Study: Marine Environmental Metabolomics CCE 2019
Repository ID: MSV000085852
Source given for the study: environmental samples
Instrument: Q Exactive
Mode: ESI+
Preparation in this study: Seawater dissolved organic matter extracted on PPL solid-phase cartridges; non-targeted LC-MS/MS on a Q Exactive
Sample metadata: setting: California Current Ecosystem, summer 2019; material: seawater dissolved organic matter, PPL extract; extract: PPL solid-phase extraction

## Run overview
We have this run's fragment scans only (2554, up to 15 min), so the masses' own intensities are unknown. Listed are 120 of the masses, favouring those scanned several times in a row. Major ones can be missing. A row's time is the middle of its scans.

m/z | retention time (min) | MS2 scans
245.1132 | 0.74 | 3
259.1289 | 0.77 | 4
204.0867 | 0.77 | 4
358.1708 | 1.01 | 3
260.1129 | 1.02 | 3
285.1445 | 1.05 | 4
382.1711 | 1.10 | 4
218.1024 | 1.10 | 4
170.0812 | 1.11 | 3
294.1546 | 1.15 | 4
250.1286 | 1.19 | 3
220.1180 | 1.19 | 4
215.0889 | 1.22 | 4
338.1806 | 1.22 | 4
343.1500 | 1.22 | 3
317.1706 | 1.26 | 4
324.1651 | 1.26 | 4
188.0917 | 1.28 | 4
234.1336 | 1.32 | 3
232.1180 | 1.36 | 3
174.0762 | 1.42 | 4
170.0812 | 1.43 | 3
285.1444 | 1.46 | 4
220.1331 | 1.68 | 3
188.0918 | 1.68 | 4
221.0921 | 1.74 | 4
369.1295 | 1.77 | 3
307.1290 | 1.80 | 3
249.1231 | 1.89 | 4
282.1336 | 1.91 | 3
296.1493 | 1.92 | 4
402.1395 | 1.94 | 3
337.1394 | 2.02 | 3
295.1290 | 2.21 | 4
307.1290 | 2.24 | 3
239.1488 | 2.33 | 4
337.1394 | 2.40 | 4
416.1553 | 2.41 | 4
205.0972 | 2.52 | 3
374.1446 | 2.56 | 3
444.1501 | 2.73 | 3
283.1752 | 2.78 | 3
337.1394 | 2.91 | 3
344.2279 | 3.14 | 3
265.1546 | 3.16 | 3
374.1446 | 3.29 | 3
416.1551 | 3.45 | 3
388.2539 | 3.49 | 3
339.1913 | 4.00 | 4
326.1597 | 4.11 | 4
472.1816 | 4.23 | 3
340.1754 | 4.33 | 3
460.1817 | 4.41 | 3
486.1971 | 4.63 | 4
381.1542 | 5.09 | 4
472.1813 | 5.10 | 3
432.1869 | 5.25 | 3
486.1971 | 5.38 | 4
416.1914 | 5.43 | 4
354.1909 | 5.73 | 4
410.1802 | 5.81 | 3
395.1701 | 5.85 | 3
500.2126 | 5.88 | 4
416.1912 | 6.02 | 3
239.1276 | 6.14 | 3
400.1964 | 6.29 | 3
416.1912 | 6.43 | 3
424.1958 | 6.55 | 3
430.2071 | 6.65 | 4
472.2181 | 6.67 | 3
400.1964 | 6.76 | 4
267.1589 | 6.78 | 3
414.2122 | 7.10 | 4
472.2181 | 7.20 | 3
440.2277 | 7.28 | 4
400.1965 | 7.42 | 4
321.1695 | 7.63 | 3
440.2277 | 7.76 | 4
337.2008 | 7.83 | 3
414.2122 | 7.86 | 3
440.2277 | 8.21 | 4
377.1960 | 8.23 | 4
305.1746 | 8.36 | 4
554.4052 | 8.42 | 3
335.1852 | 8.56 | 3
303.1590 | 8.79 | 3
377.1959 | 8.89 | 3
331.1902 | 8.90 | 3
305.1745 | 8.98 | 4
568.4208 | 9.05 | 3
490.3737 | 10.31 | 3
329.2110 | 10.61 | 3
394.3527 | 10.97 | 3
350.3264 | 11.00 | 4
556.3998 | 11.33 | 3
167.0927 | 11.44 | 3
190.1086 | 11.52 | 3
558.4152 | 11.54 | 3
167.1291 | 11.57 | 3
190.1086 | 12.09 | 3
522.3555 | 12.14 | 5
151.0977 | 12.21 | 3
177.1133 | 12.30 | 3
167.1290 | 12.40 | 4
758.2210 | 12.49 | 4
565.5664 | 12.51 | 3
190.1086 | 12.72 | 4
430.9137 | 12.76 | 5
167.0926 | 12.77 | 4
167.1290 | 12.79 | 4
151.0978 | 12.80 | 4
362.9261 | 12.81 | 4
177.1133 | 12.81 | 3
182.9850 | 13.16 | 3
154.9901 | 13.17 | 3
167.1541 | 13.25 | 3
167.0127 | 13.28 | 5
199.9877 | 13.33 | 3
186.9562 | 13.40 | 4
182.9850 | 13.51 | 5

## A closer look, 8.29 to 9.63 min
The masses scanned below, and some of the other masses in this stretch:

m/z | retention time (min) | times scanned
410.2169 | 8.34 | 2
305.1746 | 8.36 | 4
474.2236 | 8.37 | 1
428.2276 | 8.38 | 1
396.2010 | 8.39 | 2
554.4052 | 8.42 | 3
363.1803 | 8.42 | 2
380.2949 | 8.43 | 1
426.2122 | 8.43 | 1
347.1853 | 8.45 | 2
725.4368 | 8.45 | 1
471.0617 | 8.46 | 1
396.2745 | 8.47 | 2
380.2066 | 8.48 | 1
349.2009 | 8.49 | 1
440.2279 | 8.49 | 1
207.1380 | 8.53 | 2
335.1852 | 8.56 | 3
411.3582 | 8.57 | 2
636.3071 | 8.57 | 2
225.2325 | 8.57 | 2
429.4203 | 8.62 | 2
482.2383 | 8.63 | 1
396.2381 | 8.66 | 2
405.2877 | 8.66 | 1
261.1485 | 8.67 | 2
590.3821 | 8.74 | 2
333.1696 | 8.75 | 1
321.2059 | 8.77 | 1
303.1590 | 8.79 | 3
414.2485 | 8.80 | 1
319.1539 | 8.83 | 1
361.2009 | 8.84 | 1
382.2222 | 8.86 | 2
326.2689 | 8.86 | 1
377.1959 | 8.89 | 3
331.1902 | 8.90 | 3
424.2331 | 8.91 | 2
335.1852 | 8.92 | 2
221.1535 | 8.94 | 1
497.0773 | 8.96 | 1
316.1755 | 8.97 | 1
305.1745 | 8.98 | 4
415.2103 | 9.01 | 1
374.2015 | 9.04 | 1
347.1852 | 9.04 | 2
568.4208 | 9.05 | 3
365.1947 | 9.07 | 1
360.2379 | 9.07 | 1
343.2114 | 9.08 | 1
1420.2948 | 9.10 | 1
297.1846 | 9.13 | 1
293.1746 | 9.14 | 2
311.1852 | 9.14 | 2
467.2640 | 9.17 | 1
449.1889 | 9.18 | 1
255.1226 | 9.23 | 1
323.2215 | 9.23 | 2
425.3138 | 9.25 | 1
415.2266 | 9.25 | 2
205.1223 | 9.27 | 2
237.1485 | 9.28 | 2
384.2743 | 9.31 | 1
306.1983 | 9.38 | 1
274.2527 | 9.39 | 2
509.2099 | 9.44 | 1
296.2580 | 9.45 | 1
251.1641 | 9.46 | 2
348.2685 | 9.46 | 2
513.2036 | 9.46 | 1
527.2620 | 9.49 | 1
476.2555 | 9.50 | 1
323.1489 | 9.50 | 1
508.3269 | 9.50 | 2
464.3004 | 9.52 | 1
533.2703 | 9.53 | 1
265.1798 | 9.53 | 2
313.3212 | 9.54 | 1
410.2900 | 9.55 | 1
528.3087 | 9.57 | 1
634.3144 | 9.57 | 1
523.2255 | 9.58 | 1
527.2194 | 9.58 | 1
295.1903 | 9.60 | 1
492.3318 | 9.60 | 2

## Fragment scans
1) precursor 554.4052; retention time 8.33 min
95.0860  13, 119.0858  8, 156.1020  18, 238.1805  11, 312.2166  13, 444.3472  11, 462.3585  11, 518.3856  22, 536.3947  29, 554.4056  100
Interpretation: Ion C31H56NO7+, likely [M+H]+ of C31H55NO7; structure open. Confidence 0.86.
Peaks:
- 554.4056 precursor
- 518.3856 C31H52NO5+ (2 H2O lost)
- 462.3585 C28H48NO4+ (C3H8O3 lost)
- 238.1805 C14H24NO2+
- 156.1020 C8H14NO2+
- 119.0858 C9H11+
- 95.0860 C7H11+

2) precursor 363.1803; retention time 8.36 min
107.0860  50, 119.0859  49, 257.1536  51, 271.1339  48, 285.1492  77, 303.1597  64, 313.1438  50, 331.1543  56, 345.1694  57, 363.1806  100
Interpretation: Ion C20H27O6+, likely [M+H]+ of C20H26O6; structure open. Confidence 0.86.
Peaks:
- 363.1806 precursor
- 331.1543 C19H23O5+ (CH4O lost)
- 313.1438 C19H21O4+
- 303.1597 C18H23O4+ (C2H4O2 lost)
- 285.1492 C18H21O3+ (C2H6O3 lost)
- 271.1339 C17H19O3+ (C3H8O3 lost)
- 257.1536 C17H21O2+
- 119.0859 C9H11+
- 107.0860 C8H11+

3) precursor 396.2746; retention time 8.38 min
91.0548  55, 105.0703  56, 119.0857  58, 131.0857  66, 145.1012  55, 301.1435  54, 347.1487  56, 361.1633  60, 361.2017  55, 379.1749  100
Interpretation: Ion C22H38NO5+, likely [M+NH4]+ of C22H34O5; structure open. This scan alone may not settle the call. Confidence 0.88.
Peaks:
- 131.0857 C10H11+
- 119.0857 C9H11+
- 105.0703 C8H9+
- 91.0548 C7H7+

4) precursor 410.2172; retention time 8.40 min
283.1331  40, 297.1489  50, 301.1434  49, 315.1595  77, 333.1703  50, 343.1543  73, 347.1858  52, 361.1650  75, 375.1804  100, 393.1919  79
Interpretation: Ion C21H32NO7+, likely [M+NH4]+ of C21H28O7; structure open. This scan alone may not settle the call. Confidence 0.93.
Peaks:
- 393.1919 C21H29O7+ (NH3 lost)
- 375.1804 C21H27O6+ (H2O + NH3 lost)
- 361.1650 C20H25O6+
- 347.1858 C20H27O5+ (CH5NO2 lost)
- 343.1543 C20H23O5+
- 333.1703 C19H25O5+ (C2H7NO2 lost)
- 315.1595 C19H23O4+
- 297.1489 C19H21O3+
- 283.1331 C18H19O3+

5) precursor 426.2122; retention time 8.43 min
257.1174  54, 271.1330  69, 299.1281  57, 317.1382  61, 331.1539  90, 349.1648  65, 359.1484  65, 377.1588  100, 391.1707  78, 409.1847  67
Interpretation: Ion C21H32NO8+, likely [M+NH4]+ of C21H28O8; structure open. Confidence 0.97.
Peaks:
- 349.1648 C19H25O6+ (C2H7NO2 lost)
- 299.1281 C18H19O4+

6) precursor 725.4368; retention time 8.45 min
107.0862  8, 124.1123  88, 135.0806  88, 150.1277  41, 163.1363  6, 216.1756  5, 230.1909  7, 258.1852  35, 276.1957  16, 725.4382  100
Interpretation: Small ions: 150.1277 C10H16N+, 135.0806 C9H11O+, 124.1123 C8H14N+, 107.0862 C8H11+. No confident formula. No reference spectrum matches.

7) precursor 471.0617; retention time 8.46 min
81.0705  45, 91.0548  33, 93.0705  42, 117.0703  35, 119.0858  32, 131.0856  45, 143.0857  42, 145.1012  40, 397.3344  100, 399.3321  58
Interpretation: Small ions: 143.0857 C11H11+, 131.0856 C10H11+, 119.0858 C9H11+, 117.0703 C9H9+, 93.0705 C7H9+, 91.0548 C7H7+, 81.0705 C6H9+. Possible markers: 91.0548 (benzyl or tropylium). No confident formula. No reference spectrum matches.

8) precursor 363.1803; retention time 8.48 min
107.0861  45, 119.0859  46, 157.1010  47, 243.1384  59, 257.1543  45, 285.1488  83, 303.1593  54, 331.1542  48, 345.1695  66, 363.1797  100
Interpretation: Ion C20H27O6+, likely [M+H]+ of C20H26O6; structure open. Confidence 0.87.
Peaks:
- 363.1797 precursor
- 331.1542 C19H23O5+ (CH4O lost)
- 303.1593 C18H23O4+ (C2H4O2 lost)
- 285.1488 C18H21O3+ (C2H6O3 lost)
- 257.1543 C17H21O2+
- 243.1384 C16H19O2+
- 157.1010 C12H13+
- 119.0859 C9H11+
- 107.0861 C8H11+

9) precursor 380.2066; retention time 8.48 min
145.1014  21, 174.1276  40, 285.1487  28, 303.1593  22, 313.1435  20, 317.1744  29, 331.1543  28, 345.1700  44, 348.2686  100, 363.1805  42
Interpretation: Composition C20H30NO6+; not identified further. Confidence 0.99.
Peaks:
- 363.1805 C20H27O6+ (NH3 lost)
- 345.1700 C20H25O5+ (H2O + NH3 lost)
- 331.1543 C19H23O5+
- 313.1435 C19H21O4+
- 303.1593 C18H23O4+ (C2H7NO2 lost)
- 285.1487 C18H21O3+
- 174.1276 C12H16N+

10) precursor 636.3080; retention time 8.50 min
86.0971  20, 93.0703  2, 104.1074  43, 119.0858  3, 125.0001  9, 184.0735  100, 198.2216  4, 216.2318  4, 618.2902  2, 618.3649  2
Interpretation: Small ions: 104.1074 C5H14NO+, 86.0971 C5H12N+. Possible markers: 104.1074 (choline). No confident formula. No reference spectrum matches.

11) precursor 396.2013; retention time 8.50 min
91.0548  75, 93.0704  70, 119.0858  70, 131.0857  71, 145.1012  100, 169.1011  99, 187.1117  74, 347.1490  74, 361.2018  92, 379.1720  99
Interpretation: Ion C20H30NO7+, likely [M+NH4]+ of C20H26O7; structure open. This scan alone may not settle the call. Confidence 0.93.
Peaks:
- 187.1117 C13H15O+
- 169.1011 C13H13+
- 131.0857 C10H11+
- 119.0858 C9H11+
- 93.0704 C7H9+
- 91.0548 C7H7+

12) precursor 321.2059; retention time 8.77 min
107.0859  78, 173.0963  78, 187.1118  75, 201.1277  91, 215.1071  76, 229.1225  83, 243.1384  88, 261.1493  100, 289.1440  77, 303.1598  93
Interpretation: Ion C19H29O4+, likely [M+H]+ of C19H28O4; structure open. Confidence 0.84.
Peaks:
- 261.1493 C16H21O3+ (C3H8O lost)
- 243.1384 C16H19O2+
- 201.1277 C14H17O+
- 187.1118 C13H15O+
- 173.0963 C12H13O+
- 107.0859 C8H11+

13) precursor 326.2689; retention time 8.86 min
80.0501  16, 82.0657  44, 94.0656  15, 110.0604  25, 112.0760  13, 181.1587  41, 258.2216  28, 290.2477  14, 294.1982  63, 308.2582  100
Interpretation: Composition C19H36NO3+; not identified further. Confidence 0.99.
Peaks:
- 258.2216 C18H28N+
- 181.1587 C12H21O+
- 112.0760 C6H10NO+
- 110.0604 C6H8NO+
- 94.0656 C6H8N+
- 82.0657 C5H8N+
- 80.0501 C5H6N+

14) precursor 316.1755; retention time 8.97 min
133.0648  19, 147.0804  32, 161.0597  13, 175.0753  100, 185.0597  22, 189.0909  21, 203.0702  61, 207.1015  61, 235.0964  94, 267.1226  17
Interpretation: Ion C15H26NO6+, likely [M+NH4]+ of C15H22O6; structure open. Confidence 1.00.
Peaks:
- 235.0964 C13H15O4+
- 207.1015 C12H15O3+
- 203.0702 C12H11O3+
- 189.0909 C12H13O2+
- 185.0597 C12H9O2+
- 161.0597 C10H9O2+
- 147.0804 C10H11O+
- 133.0648 C9H9O+

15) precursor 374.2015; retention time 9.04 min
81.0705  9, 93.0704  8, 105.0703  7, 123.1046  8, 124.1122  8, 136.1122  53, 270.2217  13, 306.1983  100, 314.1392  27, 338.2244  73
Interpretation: Small ions: 136.1122 C9H14N+, 124.1122 C8H14N+, 105.0703 C8H9+, 93.0704 C7H9+, 81.0705 C6H9+. No confident formula. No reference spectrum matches.

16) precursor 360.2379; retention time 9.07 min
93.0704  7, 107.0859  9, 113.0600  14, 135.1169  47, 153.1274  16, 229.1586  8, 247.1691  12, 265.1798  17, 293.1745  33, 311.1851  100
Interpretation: Ion C18H34NO6+, likely [M+NH4]+ of C18H30O6; structure open.

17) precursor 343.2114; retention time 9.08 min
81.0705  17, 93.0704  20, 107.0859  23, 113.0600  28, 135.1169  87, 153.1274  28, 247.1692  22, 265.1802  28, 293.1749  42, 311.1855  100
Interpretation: Elutes with scan 16, and together they fit one molecule, C18H30O6, as [M+NH4]+ there and [M+H]+ here. The ion is then C18H31O6+.
Peaks:
- 311.1855 C17H27O5+ (CH4O lost)
- 293.1749 C17H25O4+
- 265.1802 C16H25O3+ (C2H6O3 lost)
- 247.1692 C16H23O2+
- 153.1274 C10H17O+
- 135.1169 C10H15+
- 113.0600 C6H9O2+
- 107.0859 C8H11+
- 93.0704 C7H9+
- 81.0705 C6H9+

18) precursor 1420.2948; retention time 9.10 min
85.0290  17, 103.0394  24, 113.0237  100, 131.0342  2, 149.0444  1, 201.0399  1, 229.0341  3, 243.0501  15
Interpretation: Small ions: 113.0237 C5H5O3+, 103.0394 C4H7O3+, 85.0290 C4H5O2+. No confident formula. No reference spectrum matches.

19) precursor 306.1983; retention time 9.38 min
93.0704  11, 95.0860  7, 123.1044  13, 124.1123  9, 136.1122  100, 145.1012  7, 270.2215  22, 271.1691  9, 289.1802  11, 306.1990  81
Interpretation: Precursor loses HCl to 270.2215. Small ions: 136.1122 C9H14N+, 124.1123 C8H14N+, 95.0860 C7H11+, 93.0704 C7H9+. Ranked ion formulas (unconfirmed): C19H29ClN+ 0.09. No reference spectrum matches.

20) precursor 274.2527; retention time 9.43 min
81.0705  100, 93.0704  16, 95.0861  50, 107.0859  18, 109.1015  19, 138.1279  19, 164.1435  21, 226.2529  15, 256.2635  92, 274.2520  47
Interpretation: Tentative composition C19H32N+. Confidence 0.65.
Peaks:
- 274.2520 precursor
- 164.1435 C11H18N+
- 138.1279 C9H16N+
- 109.1015 C8H13+
- 107.0859 C8H11+
- 95.0861 C7H11+
- 93.0704 C7H9+
- 81.0705 C6H9+

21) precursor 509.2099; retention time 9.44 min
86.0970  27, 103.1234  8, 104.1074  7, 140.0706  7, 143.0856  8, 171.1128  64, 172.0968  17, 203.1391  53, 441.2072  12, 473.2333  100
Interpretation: Small ions: 143.0856 C11H11+, 140.0706 C7H10NO2+, 104.1074 C5H14NO+, 103.1234 C5H15N2+, 86.0970 C5H12N+. Possible markers: 86.0970 (leucine or isoleucine immonium). No confident formula. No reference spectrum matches.

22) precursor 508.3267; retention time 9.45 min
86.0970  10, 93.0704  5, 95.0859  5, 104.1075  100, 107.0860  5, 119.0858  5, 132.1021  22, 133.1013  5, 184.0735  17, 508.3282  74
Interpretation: Tentative composition C28H46NO7+. This scan alone may not settle the call. Confidence 0.78.
Peaks:
- 508.3282 precursor
- 132.1021 C6H14NO2+
- 119.0858 C9H11+
- 107.0860 C8H11+
- 104.1075 C5H14NO+
- 95.0859 C7H11+
- 93.0704 C7H9+
- 86.0970 C5H12N+

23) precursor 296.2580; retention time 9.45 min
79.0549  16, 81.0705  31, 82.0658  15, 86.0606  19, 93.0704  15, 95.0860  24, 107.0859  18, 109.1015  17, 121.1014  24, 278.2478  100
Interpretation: Tentatively the lipid SPB 18:3;O2 (C18H33NO2, [M+H]+). Confidence 0.63.
Peaks:
- 278.2478 C18H32NO+ (H2O lost)
- 121.1014 C9H13+
- 109.1015 C8H13+
- 107.0859 C8H11+
- 95.0860 C7H11+
- 93.0704 C7H9+
- 86.0606 C4H8NO+
- 82.0658 C5H8N+
- 81.0705 C6H9+
- 79.0549 C6H7+

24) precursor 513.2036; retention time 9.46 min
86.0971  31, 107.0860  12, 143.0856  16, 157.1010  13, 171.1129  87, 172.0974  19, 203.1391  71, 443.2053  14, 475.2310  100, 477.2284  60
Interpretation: Precursor loses HCl to 477.2284. Small ions: 172.0974 C8H14NO3+, 171.1129 C8H15N2O2+, 143.0856 C11H11+, 107.0860 C8H11+, 86.0971 C5H12N+. No confident formula. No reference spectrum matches.

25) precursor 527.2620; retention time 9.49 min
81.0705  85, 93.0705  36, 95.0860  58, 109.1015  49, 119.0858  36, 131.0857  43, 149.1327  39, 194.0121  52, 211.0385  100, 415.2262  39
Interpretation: Small ions: 149.1327 C11H17+, 131.0857 C10H11+, 119.0858 C9H11+, 109.1015 C8H13+, 95.0860 C7H11+, 93.0705 C7H9+, 81.0705 C6H9+. No confident formula. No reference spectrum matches.

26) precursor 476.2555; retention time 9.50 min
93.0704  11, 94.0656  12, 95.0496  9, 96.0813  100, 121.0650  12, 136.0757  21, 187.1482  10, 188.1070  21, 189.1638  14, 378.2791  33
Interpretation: Precursor loses H3PO4 to 378.2791. Small ions: 136.0757 C8H10NO+, 121.0650 C8H9O+, 96.0813 C6H10N+, 95.0496 C6H7O+, 94.0656 C6H8N+, 93.0704 C7H9+. Possible markers: 136.0757 (tyrosine immonium). No confident formula. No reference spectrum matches.

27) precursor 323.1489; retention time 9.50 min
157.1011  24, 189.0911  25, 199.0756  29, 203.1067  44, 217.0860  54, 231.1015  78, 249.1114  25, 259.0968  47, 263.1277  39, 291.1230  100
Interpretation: Ion C17H23O6+, likely [M+H]+ of C17H22O6; structure open. Confidence 0.72.
Peaks:
- 291.1230 C16H19O5+ (CH4O lost)
- 259.0968 C15H15O4+
- 231.1015 C14H15O3+ (C3H8O3 lost)
- 217.0860 C13H13O3+
- 203.1067 C13H15O2+
- 189.0911 C12H13O2+
- 157.1011 C12H13+

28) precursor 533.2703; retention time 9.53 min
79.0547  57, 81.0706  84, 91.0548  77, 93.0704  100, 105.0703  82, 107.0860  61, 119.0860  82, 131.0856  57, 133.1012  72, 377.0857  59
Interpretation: Small ions: 131.0856 C10H11+, 119.0860 C9H11+, 107.0860 C8H11+, 105.0703 C8H9+, 93.0704 C7H9+, 91.0548 C7H7+, 81.0706 C6H9+, 79.0547 C6H7+. Possible markers: 91.0548 (benzyl or tropylium). No confident formula. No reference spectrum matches.

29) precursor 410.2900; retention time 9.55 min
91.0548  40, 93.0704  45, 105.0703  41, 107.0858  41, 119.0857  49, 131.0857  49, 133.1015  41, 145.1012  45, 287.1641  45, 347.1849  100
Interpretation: Ion C23H40NO5+, likely [M+NH4]+ of C23H36O5; structure open. Confidence 0.90.
Peaks:
- 131.0857 C10H11+
- 119.0857 C9H11+
- 107.0858 C8H11+
- 105.0703 C8H9+
- 93.0704 C7H9+
- 91.0548 C7H7+

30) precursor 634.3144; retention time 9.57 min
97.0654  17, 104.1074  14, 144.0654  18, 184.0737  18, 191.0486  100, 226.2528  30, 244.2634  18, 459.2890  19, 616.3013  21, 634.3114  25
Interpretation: Small ions: 104.1074 C5H14NO+, 97.0654 C6H9O+. No confident formula. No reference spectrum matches.

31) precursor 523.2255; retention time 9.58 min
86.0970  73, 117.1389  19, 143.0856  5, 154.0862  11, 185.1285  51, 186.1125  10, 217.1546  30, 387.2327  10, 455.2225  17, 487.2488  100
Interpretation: Small ions: 143.0856 C11H11+, 117.1389 C6H17N2+, 86.0970 C5H12N+. Possible markers: 86.0970 (leucine or isoleucine immonium). No confident formula. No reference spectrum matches.

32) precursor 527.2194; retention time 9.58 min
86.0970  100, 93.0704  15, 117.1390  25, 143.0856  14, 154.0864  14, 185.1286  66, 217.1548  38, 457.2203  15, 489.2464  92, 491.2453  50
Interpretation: Precursor loses HCl to 491.2453. Small ions: 154.0864 C8H12NO2+, 143.0856 C11H11+, 117.1390 C6H17N2+, 93.0704 C7H9+, 86.0970 C5H12N+. Possible markers: 86.0970 (leucine or isoleucine immonium). No confident formula. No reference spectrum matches.

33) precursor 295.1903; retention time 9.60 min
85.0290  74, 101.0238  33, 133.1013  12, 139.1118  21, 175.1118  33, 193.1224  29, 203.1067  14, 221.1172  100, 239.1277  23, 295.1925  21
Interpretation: Ion C17H27O4+, likely [M+H]+ of C17H26O4; structure open. Confidence 0.87.
Peaks:
- 295.1925 precursor
- 239.1277 C13H19O4+ (C4H8 lost)
- 221.1172 C13H17O3+ (C4H10O lost)
- 193.1224 C12H17O2+
- 175.1118 C12H15O+
- 139.1118 C9H15O+
- 101.0238 C4H5O3+
- 85.0290 C4H5O2+

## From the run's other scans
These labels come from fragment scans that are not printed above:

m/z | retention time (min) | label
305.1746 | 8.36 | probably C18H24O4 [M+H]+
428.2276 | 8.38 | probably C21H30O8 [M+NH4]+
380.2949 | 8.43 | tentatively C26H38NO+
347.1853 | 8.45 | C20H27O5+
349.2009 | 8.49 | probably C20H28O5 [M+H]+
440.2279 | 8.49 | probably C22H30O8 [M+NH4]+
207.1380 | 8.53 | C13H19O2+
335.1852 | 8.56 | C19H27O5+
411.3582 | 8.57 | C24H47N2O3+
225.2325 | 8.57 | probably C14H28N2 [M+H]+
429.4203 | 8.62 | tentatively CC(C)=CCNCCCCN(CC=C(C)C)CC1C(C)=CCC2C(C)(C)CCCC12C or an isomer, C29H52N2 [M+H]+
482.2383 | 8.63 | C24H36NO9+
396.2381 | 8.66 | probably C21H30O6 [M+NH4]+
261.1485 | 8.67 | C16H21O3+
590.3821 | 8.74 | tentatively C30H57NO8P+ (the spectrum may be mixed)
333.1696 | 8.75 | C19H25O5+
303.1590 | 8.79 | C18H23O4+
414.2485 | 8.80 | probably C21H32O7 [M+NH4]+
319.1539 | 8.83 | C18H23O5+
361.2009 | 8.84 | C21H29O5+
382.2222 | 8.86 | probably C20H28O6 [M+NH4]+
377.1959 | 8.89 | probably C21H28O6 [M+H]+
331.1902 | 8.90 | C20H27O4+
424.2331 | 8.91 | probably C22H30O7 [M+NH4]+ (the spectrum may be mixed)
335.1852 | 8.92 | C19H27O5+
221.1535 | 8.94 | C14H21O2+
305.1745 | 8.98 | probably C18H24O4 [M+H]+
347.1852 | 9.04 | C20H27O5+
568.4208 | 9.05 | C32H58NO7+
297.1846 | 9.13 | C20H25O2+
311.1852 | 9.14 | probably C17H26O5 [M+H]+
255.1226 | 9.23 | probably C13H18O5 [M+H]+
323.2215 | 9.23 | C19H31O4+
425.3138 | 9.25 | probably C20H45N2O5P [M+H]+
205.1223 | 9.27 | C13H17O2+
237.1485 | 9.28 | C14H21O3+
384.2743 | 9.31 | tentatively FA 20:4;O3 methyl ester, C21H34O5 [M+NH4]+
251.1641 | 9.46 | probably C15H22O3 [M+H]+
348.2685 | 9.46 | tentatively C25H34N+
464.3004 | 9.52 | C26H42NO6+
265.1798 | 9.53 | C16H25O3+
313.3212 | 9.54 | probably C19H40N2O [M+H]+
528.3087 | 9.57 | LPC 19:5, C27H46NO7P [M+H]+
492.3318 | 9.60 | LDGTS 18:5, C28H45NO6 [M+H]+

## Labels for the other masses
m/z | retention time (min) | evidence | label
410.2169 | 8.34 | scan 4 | probably C21H28O7 [M+NH4]+
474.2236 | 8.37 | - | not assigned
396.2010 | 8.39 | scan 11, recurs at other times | probably C20H26O7 [M+NH4]+ (perhaps background, or a peak's tail)
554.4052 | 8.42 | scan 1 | probably C31H55NO7 [M+H]+
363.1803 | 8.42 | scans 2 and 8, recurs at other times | probably C20H26O6 [M+H]+ (perhaps background, or a peak's tail)
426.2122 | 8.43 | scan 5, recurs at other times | probably C21H28O8 [M+NH4]+ (perhaps background, or a peak's tail)
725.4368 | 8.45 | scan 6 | not assigned
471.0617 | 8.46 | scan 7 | not assigned
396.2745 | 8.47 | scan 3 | probably C22H34O5 [M+NH4]+
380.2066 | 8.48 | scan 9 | C20H30NO6+
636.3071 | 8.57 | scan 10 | not assigned
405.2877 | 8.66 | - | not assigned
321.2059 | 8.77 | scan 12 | probably C19H28O4 [M+H]+
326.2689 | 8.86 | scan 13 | C19H36NO3+
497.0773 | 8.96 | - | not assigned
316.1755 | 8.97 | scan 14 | probably C15H22O6 [M+NH4]+
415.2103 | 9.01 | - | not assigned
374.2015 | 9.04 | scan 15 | not assigned
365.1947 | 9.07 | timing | probably [M+Na]+ of the molecule that gives 343.2114 (C18H30O6)
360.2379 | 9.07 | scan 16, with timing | probably [M+NH4]+ of the molecule that gives 343.2114 (C18H30O6)
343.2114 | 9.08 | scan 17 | probably C18H30O6 [M+H]+
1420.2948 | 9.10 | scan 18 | not assigned
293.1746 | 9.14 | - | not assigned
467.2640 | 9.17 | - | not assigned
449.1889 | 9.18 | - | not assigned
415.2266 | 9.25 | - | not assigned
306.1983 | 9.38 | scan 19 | not assigned
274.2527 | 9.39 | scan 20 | tentatively C19H32N+
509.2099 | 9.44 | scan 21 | not assigned
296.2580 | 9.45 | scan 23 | tentatively SPB 18:3;O2, C18H33NO2 [M+H]+
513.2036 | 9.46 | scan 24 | not assigned
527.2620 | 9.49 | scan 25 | not assigned
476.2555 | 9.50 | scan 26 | not assigned
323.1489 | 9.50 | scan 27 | probably C17H22O6 [M+H]+
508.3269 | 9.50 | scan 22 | tentatively C28H46NO7+
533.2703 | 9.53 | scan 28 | not assigned
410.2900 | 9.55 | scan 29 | probably C23H36O5 [M+NH4]+
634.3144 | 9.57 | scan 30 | not assigned
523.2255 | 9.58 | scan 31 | not assigned
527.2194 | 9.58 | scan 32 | not assigned
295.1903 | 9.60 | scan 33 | probably C17H26O4 [M+H]+

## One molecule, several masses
- At 9.08 min, 3 masses probably come from one molecule, C18H30O6: 343.2114 [M+H]+, 365.1947 [M+Na]+ and 360.2379 [M+NH4]+.